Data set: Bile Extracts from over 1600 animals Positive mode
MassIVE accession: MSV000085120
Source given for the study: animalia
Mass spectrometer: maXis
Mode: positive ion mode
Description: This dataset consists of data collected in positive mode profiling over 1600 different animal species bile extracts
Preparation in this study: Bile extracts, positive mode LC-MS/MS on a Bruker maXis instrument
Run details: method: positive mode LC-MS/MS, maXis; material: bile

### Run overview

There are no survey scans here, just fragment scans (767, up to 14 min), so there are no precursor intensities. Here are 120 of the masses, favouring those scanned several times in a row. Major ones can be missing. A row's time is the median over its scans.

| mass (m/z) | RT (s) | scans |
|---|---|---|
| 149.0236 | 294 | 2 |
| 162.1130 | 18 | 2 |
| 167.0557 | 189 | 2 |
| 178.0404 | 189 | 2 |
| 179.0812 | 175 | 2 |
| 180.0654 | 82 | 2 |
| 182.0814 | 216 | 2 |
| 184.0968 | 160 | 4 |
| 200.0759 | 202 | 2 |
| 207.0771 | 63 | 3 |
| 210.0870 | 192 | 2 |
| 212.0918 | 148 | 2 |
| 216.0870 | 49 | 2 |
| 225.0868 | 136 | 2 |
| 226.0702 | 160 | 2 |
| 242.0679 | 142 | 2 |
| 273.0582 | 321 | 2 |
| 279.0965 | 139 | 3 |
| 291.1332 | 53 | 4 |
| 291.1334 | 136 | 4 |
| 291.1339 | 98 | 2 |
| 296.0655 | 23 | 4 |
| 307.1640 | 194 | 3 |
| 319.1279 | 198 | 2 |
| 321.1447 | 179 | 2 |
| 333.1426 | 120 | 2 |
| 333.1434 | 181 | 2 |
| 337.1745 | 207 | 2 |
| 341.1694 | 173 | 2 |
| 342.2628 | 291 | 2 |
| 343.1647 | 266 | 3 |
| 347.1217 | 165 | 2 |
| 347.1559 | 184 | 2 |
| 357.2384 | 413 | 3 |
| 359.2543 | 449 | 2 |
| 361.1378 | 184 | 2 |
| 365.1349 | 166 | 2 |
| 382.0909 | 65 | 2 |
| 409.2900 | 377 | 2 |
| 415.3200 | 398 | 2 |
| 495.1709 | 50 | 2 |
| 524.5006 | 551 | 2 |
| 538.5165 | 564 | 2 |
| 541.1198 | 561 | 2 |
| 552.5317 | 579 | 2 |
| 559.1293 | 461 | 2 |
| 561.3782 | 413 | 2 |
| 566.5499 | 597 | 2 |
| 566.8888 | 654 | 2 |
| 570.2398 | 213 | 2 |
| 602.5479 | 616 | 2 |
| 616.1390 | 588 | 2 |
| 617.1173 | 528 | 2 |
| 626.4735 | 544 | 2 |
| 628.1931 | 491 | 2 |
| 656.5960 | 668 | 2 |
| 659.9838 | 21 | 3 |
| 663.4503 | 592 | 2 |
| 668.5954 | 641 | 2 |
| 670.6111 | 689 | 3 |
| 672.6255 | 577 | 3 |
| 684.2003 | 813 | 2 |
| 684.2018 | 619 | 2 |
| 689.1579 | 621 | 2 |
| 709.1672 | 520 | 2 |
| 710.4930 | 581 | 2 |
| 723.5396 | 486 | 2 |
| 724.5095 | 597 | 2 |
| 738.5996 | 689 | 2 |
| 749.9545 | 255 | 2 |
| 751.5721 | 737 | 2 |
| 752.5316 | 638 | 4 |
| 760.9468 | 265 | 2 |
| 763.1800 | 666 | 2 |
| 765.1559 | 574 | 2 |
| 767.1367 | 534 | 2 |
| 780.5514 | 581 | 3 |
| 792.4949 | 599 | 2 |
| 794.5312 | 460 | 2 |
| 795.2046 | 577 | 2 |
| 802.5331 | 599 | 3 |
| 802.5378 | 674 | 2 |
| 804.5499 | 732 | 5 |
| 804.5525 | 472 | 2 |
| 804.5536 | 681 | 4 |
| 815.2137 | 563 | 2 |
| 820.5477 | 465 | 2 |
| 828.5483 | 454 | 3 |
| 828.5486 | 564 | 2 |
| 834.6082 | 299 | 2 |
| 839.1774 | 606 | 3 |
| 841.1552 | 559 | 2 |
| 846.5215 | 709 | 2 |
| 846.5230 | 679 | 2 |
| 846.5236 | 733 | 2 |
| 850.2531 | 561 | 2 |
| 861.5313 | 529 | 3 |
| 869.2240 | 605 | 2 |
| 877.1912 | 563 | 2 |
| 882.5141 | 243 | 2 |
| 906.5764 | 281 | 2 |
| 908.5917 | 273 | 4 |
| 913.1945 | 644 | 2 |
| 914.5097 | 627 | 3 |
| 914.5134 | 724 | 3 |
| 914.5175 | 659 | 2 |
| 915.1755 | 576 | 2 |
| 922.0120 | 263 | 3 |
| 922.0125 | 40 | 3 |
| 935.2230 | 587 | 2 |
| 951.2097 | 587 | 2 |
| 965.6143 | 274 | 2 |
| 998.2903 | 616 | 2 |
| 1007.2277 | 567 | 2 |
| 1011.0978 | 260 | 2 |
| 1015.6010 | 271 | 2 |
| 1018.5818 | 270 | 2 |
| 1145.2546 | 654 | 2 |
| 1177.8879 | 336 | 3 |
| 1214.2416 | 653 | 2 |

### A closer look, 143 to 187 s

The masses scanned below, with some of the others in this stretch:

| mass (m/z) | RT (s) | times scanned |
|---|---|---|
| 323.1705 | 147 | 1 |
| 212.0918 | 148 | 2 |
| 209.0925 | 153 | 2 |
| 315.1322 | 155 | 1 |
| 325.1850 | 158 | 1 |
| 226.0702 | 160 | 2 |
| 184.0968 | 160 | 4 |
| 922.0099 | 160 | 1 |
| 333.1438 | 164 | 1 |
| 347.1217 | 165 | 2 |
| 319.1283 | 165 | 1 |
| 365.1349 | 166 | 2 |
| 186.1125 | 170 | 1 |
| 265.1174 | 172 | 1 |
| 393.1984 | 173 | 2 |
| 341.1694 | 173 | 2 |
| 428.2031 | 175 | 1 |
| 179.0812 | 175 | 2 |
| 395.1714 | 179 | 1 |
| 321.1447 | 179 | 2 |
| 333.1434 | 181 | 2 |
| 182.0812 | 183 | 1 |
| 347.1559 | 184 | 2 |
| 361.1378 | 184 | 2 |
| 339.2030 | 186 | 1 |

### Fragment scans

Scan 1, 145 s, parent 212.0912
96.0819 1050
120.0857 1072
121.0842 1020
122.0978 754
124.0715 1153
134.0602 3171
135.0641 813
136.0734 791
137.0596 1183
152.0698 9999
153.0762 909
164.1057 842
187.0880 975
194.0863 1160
C10H14NO4+; most likely C10H13NO4 as [M+H]+. No structure assigned.
Peak assignments: m/z 152.0698 C8H10NO2+; m/z 137.0596 C8H9O2+; m/z 134.0602 C8H8NO+; m/z 122.0978 C8H12N+; m/z 96.0819 C6H10N+

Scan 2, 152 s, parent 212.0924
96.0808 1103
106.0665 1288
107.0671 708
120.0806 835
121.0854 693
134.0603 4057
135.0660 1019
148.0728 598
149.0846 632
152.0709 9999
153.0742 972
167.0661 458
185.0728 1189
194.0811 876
Ion formula probably C10H14NO4+.
Peak assignments: m/z 194.0811 C10H12NO3+; m/z 152.0709 C8H10NO2+; m/z 134.0603 C8H8NO+; m/z 120.0806 C8H10N+; m/z 106.0665 C7H8N+; m/z 96.0808 C6H10N+

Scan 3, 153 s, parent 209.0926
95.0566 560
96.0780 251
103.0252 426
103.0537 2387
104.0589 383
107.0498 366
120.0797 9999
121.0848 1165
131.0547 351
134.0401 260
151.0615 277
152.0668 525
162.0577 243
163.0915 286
C10H13N2O3+; most likely C10H12N2O3 as [M+H]+. No structure assigned.
Ranked candidates for C10H12N2O3 [M+H]+: N-carbamoylphenylalanine, NC(=O)NC(Cc1ccccc1)C(=O)O: 0.46; not listed: 0.54
Peak assignments: m/z 120.0797 C8H10N+; m/z 103.0537 C8H7+

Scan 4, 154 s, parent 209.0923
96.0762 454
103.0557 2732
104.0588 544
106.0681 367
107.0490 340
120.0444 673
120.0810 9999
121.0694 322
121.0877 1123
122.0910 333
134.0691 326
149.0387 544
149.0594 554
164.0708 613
C10H13N2O3+; most likely C10H12N2O3 as [M+H]+. No structure assigned.
Ranked candidates for C10H12N2O3 [M+H]+: N-carbamoylphenylalanine, NC(=O)NC(Cc1ccccc1)C(=O)O: 0.46; not listed: 0.54
Peak assignments: m/z 164.0708 C9H10NO2+; m/z 149.0594 C9H9O2+; m/z 120.0810 C8H10N+; m/z 120.0444 C7H6NO+; m/z 103.0557 C8H7+

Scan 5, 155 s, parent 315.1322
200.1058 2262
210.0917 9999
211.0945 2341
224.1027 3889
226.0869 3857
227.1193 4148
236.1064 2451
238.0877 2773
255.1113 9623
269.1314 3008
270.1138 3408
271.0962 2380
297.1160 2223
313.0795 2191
C17H19N2O4+; most likely C17H18N2O4 as [M+H]+. No structure assigned.
Peak assignments: m/z 271.0962 C16H15O4+; m/z 270.1138 C16H16NO3+; m/z 255.1113 C15H15N2O2+; m/z 238.0877 C15H12NO2+; m/z 236.1064 C16H14NO+; m/z 227.1193 C14H15N2O+; m/z 226.0869 C14H12NO2+; m/z 210.0917 C14H12NO+; m/z 200.1058 C13H14NO+

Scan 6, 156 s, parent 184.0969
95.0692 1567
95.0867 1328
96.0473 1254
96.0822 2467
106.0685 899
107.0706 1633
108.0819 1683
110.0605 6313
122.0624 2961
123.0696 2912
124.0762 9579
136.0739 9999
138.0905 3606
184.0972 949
C9H14NO3+; most likely C9H13NO3 as [M+H]+. No structure assigned.
Peak assignments: m/z 184.0972 precursor; m/z 138.0905 C8H12NO+; m/z 136.0739 C8H10NO+; m/z 124.0762 C7H10NO+; m/z 110.0605 C6H8NO+; m/z 108.0819 C7H10N+; m/z 107.0706 C4H11O3+; m/z 96.0822 C6H10N+; m/z 95.0867 C7H11+

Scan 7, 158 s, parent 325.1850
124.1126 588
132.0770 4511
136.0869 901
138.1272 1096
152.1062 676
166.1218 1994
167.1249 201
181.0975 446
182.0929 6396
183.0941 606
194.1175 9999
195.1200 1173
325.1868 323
Fragments with one fitting formula: 124.1126 C8H14N+. Ranked ion formulas (unconfirmed): C15H25N4O4+, score 0.08. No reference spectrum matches.

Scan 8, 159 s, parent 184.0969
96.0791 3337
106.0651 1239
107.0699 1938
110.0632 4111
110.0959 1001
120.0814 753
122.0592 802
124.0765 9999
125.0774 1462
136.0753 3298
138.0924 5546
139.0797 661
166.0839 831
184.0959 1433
C9H14NO3+; most likely C9H13NO3 as [M+H]+. No structure assigned.
Peak assignments: m/z 184.0959 precursor; m/z 166.0839 C9H12NO2+; m/z 138.0924 C8H12NO+; m/z 136.0753 C8H10NO+; m/z 124.0765 C7H10NO+; m/z 122.0592 C7H8NO+; m/z 120.0814 C8H10N+; m/z 110.0959 C7H12N+; m/z 107.0699 C4H11O3+; m/z 106.0651 C7H8N+; m/z 96.0791 C6H10N+

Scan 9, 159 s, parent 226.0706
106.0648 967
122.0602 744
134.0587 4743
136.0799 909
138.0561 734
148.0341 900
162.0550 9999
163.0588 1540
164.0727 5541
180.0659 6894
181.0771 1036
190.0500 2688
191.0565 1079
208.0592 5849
C10H12NO5+; most likely C10H11NO5 as [M+H]+. No structure assigned.
Peak assignments: m/z 208.0592 C10H10NO4+; m/z 190.0500 C10H8NO3+; m/z 180.0659 C9H10NO3+; m/z 162.0550 C9H8NO2+; m/z 138.0561 C7H8NO2+; m/z 134.0587 C8H8NO+; m/z 122.0602 C7H8NO+; m/z 106.0648 C7H8N+

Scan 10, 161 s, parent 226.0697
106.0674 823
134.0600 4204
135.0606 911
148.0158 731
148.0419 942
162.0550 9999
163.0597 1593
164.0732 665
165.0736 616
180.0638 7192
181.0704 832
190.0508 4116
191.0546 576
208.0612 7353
C10H12NO5+; most likely C10H11NO5 as [M+H]+. No structure assigned.
Peak assignments: m/z 208.0612 C10H10NO4+; m/z 190.0508 C10H8NO3+; m/z 180.0638 C9H10NO3+; m/z 162.0550 C9H8NO2+; m/z 134.0600 C8H8NO+

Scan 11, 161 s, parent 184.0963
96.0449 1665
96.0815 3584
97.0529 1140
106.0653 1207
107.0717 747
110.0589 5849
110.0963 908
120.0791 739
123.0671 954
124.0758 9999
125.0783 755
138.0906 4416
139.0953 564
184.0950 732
C9H14NO3+; most likely C9H13NO3 as [M+H]+. No structure assigned.
Peak assignments: m/z 184.0950 precursor; m/z 138.0906 C8H12NO+; m/z 124.0758 C7H10NO+; m/z 120.0791 C8H10N+; m/z 110.0963 C7H12N+; m/z 110.0589 C6H8NO+; m/z 107.0717 C4H11O3+; m/z 106.0653 C7H8N+; m/z 96.0815 C6H10N+; m/z 96.0449 C5H6NO+

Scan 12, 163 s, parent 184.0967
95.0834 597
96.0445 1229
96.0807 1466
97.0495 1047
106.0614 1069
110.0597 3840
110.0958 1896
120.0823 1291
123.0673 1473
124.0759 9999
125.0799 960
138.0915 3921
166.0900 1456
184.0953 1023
C9H14NO3+; most likely C9H13NO3 as [M+H]+. No structure assigned.
Peak assignments: m/z 184.0953 precursor; m/z 138.0915 C8H12NO+; m/z 124.0759 C7H10NO+; m/z 120.0823 C8H10N+; m/z 110.0958 C7H12N+; m/z 110.0597 C6H8NO+; m/z 96.0807 C6H10N+; m/z 96.0445 C5H6NO+; m/z 95.0834 C7H11+

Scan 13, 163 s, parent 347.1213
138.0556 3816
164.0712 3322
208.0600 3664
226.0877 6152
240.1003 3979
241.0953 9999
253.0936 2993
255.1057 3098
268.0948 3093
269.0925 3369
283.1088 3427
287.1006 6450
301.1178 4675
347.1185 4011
C17H19N2O6+; most likely C17H18N2O6 as [M+H]+. No structure assigned.
Peak assignments: m/z 301.1178 C16H17N2O4+; m/z 287.1006 C15H15N2O4+; m/z 283.1088 C16H15N2O3+; m/z 269.0925 C15H13N2O3+; m/z 268.0948 C16H14NO3+; m/z 241.0953 C14H13N2O2+; m/z 240.1003 C15H14NO2+; m/z 226.0877 C14H12NO2+; m/z 208.0600 C10H10NO4+; m/z 164.0712 C9H10NO2+; m/z 138.0556 C7H8NO2+

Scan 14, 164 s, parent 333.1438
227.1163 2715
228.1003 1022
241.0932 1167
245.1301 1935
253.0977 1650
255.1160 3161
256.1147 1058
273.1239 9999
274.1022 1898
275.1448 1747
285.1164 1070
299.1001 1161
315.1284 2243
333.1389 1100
Ion formula probably C17H21N2O5+. This ion alone may not settle the call.
Peak assignments: m/z 299.1001 C16H15N2O4+; m/z 273.1239 C15H17N2O3+; m/z 256.1147 C12H18NO5+; m/z 253.0977 C15H13N2O2+; m/z 245.1301 C14H17N2O2+; m/z 228.1003 C14H14NO2+; m/z 227.1163 C14H15N2O+

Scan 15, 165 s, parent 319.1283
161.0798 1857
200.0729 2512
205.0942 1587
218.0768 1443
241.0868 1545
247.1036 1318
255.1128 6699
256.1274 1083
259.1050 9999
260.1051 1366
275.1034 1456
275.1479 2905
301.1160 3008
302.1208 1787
Ion formula probably C16H19N2O5+.
Ranked candidates for C16H18N2O5 [M+H]+: CCCCN1C(=O)C(O)=C(C(C)=O)C1c1ccccc1[N+](=O)[O-]: 0.08; C=CC1=C(C)C(=CC2(O)NC(=O)C(CCC(=O)O)=C2C)NC1=O: 0.03; not listed: 0.89
Peak assignments: m/z 301.1160 C16H17N2O4+; m/z 275.1034 C14H15N2O4+; m/z 259.1050 C14H15N2O3+; m/z 255.1128 C15H15N2O2+; m/z 241.0868 C15H13O3+; m/z 161.0798 C7H13O4+

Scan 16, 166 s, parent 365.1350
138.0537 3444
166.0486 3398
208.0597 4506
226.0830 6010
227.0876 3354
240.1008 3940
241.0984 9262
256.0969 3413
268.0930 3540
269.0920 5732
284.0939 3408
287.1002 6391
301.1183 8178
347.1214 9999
Ion formula probably C17H21N2O7+. This ion alone may not settle the call.
Peak assignments: m/z 347.1214 C17H19N2O6+; m/z 301.1183 C16H17N2O4+; m/z 287.1002 C15H15N2O4+; m/z 284.0939 C16H14NO4+; m/z 269.0920 C15H13N2O3+; m/z 256.0969 C15H14NO3+; m/z 241.0984 C14H13N2O2+; m/z 240.1008 C15H14NO2+; m/z 227.0876 C6H15N2O7+; m/z 208.0597 C10H10NO4+; m/z 166.0486 C8H8NO3+; m/z 138.0537 C7H8NO2+

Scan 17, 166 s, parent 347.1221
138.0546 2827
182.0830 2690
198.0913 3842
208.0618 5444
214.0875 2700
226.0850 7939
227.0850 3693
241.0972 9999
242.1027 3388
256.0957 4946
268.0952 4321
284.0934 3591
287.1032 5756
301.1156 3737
C17H19N2O6+; most likely C17H18N2O6 as [M+H]+. No structure assigned.
Peak assignments: m/z 301.1156 C16H17N2O4+; m/z 287.1032 C15H15N2O4+; m/z 284.0934 C16H14NO4+; m/z 268.0952 C16H14NO3+; m/z 256.0957 C15H14NO3+; m/z 241.0972 C14H13N2O2+; m/z 226.0850 C14H12NO2+; m/z 214.0875 C13H12NO2+; m/z 208.0618 C10H10NO4+; m/z 198.0913 C13H12NO+; m/z 138.0546 C7H8NO2+

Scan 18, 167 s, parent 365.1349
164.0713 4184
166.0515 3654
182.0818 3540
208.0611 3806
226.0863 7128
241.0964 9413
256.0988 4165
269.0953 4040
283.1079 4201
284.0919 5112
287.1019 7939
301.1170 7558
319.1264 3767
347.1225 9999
Ion formula probably C17H21N2O7+. This ion alone may not settle the call.
Peak assignments: m/z 347.1225 C17H19N2O6+; m/z 319.1264 C16H19N2O5+; m/z 301.1170 C16H17N2O4+; m/z 287.1019 C15H15N2O4+; m/z 284.0919 C16H14NO4+; m/z 283.1079 C16H15N2O3+; m/z 256.0988 C15H14NO3+; m/z 241.0964 C14H13N2O2+; m/z 226.0863 C14H12NO2+; m/z 208.0611 C10H10NO4+; m/z 182.0818 C9H12NO3+; m/z 164.0713 C9H10NO2+

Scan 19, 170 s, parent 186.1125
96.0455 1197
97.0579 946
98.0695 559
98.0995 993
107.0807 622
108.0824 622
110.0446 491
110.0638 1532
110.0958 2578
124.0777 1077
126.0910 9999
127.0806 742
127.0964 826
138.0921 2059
C9H16NO3+; most likely C9H15NO3 as [M+H]+. No structure assigned. This scan alone may not settle the call.
Peak assignments: m/z 138.0921 C8H12NO+; m/z 126.0910 C7H12NO+; m/z 110.0958 C7H12N+; m/z 108.0824 C7H10N+; m/z 96.0455 C5H6NO+

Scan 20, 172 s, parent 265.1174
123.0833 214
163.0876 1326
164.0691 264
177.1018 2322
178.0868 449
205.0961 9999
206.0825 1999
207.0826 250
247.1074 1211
Ion C13H17N2O4+; neutral C13H16N2O4, RDBE 7; structure open.
Peak assignments: m/z 247.1074 C13H15N2O3+; m/z 206.0825 C11H12NO3+; m/z 205.0961 C11H13N2O2+; m/z 178.0868 C10H12NO2+; m/z 177.1018 C10H13N2O+; m/z 163.0876 C9H11N2O+

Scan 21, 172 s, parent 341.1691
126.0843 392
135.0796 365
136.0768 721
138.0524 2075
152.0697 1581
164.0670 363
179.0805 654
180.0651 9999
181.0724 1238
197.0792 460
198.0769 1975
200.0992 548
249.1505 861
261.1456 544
Ranked ion formulas (unconfirmed): C16H25N2O6+, score 0.16. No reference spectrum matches.

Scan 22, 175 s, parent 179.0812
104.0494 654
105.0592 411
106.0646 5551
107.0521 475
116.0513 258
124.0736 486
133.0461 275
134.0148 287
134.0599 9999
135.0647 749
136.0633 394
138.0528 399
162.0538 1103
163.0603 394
Composition C9H11N2O2+; not identified further.
Peak assignments: m/z 162.0538 C9H8NO2+; m/z 134.0599 C8H8NO+; m/z 124.0736 C7H10NO+; m/z 106.0646 C7H8N+; m/z 104.0494 C7H6N+

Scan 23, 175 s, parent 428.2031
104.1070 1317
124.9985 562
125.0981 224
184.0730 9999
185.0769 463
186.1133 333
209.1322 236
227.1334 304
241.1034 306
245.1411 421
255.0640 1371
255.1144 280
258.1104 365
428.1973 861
Probably LPC 9:1;O2, C17H34NO9P, as [M+H]+.
Peak assignments: m/z 255.0640 C8H16O7P+; m/z 184.0730 C5H15NO4P+; m/z 124.9985 C2H6O4P+; m/z 104.1070 C5H14NO+

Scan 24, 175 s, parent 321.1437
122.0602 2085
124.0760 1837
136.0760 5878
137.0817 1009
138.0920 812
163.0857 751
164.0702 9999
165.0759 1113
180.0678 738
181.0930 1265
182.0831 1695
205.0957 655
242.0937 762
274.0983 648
C16H21N2O5+; most likely C16H20N2O5 as [M+H]+. No structure assigned. This scan alone may not settle the call.
Ranked candidates for C16H20N2O5 [M+H]+: CC(C)C(NC(=O)N1Cc2ccccc2CC1C(=O)O)C(=O)O: 0.25; CC(NC(C)C(=O)N1Cc2ccccc2CC1C(=O)O)C(=O)O: 0.15; not listed: 0.60
Peak assignments: m/z 205.0957 C11H13N2O2+; m/z 164.0702 C9H10NO2+; m/z 163.0857 C9H11N2O+; m/z 138.0920 C8H12NO+; m/z 136.0760 C8H10NO+; m/z 124.0760 C7H10NO+; m/z 122.0602 C7H8NO+

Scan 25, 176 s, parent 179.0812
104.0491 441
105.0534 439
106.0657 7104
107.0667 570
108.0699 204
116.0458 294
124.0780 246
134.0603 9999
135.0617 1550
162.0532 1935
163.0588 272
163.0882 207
Composition C9H11N2O2+; not identified further. This scan alone may not settle the call.
Peak assignments: m/z 162.0532 C9H8NO2+; m/z 134.0603 C8H8NO+; m/z 106.0657 C7H8N+; m/z 104.0491 C7H6N+

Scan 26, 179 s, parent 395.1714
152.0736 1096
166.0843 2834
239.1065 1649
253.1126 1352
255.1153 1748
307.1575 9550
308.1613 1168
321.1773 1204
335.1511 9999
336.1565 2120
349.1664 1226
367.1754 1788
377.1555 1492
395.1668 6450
Neutral losses: CO to 367.1754, CH2O2 to 349.1664, C2H4O2 to 335.1511. No formula scored well. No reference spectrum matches.

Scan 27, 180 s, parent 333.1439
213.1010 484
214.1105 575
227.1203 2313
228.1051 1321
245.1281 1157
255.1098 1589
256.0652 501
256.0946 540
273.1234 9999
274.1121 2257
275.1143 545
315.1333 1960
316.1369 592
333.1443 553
Composition C17H21N2O5+; not identified further.
Ranked candidates for C17H20N2O5 [M+H]+: CC1=C(CCC(=O)O)C(=O)NC1=Cc1[nH]cc(CCC(=O)O)c1C (in silico): 0.06; CCC1=C(C)C(=O)NC1=Cc1[nH]c(C(=O)O)c(CCC(=O)O)c1C: 0.05; not listed: 0.89
Peak assignments: m/z 333.1443 precursor; m/z 315.1333 C17H19N2O4+; m/z 273.1234 C15H17N2O3+; m/z 256.0946 C15H14NO3+; m/z 245.1281 C14H17N2O2+; m/z 213.1010 C13H13N2O+

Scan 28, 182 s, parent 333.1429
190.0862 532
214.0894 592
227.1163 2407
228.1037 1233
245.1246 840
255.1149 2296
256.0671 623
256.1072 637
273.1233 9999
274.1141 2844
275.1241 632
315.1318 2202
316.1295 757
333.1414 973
Composition C17H21N2O5+; not identified further.
Ranked candidates for C17H20N2O5 [M+H]+: CC1=C(CCC(=O)O)C(=O)NC1=Cc1[nH]cc(CCC(=O)O)c1C (in silico): 0.06; CCC1=C(C)C(=O)NC1=Cc1[nH]c(C(=O)O)c(CCC(=O)O)c1C: 0.05; not listed: 0.89
Peak assignments: m/z 333.1414 precursor; m/z 315.1318 C17H19N2O4+; m/z 275.1241 C16H19O4+; m/z 273.1233 C15H17N2O3+; m/z 255.1149 C15H15N2O2+; m/z 228.1037 C14H14NO2+; m/z 227.1163 C14H15N2O+; m/z 190.0862 C11H12NO2+

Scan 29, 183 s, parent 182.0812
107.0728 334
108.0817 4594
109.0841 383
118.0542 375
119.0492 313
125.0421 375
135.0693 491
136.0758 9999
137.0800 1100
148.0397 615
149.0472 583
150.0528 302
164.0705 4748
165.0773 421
C9H12NO3+; most likely C9H11NO3 as [M+H]+. No structure assigned. This scan alone may not settle the call.
Peak assignments: m/z 164.0705 C9H10NO2+; m/z 148.0397 C8H6NO2+; m/z 136.0758 C8H10NO+; m/z 108.0817 C7H10N+

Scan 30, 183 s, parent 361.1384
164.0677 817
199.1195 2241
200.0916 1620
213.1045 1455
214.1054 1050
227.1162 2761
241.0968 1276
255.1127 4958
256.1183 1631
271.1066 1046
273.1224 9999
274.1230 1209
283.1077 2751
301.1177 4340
C18H21N2O6+; most likely C18H20N2O6 as [M+H]+. No structure assigned.
Ranked candidates for C18H20N2O6 [M+H]+: CC1=C(CCC(=O)O)C(=Cc2[nH]c(C=O)c(C)c2CCC(=O)O)NC1=O (in silico): 0.09; Cc1c(-c2[nH]c(C=O)c(CCC(=O)O)c2C)[nH]c(C=O)c1CCC(=O)O (in silico): 0.03; Cc1c(C=O)[nH]c(-c2[nH]c(C=O)c(C)c2CCC(=O)O)c1CCC(=O)O (in silico): 0.03; not listed: 0.85
Peak assignments: m/z 301.1177 C16H17N2O4+; m/z 283.1077 C16H15N2O3+; m/z 273.1224 C15H17N2O3+; m/z 271.1066 C15H15N2O3+; m/z 255.1127 C15H15N2O2+; m/z 241.0968 C14H13N2O2+; m/z 227.1162 C14H15N2O+; m/z 214.1054 C10H16NO4+; m/z 200.0916 C9H14NO4+

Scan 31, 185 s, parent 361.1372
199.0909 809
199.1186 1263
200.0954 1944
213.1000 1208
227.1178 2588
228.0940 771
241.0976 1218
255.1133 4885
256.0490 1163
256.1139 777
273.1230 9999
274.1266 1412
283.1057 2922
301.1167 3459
C18H21N2O6+; most likely C18H20N2O6 as [M+H]+. No structure assigned.
Peak assignments: m/z 301.1167 C16H17N2O4+; m/z 283.1057 C16H15N2O3+; m/z 273.1230 C15H17N2O3+; m/z 255.1133 C15H15N2O2+; m/z 241.0976 C14H13N2O2+; m/z 227.1178 C14H15N2O+; m/z 213.1000 C13H13N2O+

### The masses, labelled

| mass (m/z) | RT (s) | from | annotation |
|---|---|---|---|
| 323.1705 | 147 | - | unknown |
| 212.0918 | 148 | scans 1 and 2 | probably C10H13NO4 [M+H]+ |
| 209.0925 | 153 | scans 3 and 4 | probably C10H12N2O3 [M+H]+ |
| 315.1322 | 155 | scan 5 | probably C17H18N2O4 [M+H]+ |
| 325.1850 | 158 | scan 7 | unknown |
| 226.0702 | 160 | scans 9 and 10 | probably C10H11NO5 [M+H]+ |
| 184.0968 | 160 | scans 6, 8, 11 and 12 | probably C9H13NO3 [M+H]+ |
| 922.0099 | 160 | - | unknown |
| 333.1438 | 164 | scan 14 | tentatively C17H21N2O5+ |
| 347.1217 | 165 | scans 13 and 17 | probably C17H18N2O6 [M+H]+ |
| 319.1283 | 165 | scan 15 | tentatively C16H19N2O5+ |
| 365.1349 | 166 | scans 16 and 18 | tentatively C17H21N2O7+ |
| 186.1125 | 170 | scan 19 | probably C9H15NO3 [M+H]+ |
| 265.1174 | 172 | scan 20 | C13H17N2O4+ |
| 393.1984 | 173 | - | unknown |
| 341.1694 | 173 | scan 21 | unknown |
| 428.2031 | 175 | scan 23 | likely LPC 9:1;O2, C17H34NO9P [M+H]+ |
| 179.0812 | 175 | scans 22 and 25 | C9H11N2O2+ |
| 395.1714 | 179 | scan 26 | unknown |
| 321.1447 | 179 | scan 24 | probably C16H20N2O5 [M+H]+ |
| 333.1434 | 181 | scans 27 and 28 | C17H21N2O5+ |
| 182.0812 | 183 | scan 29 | probably C9H11NO3 [M+H]+ |
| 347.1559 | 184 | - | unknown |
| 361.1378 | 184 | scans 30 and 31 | probably C18H20N2O6 [M+H]+ |
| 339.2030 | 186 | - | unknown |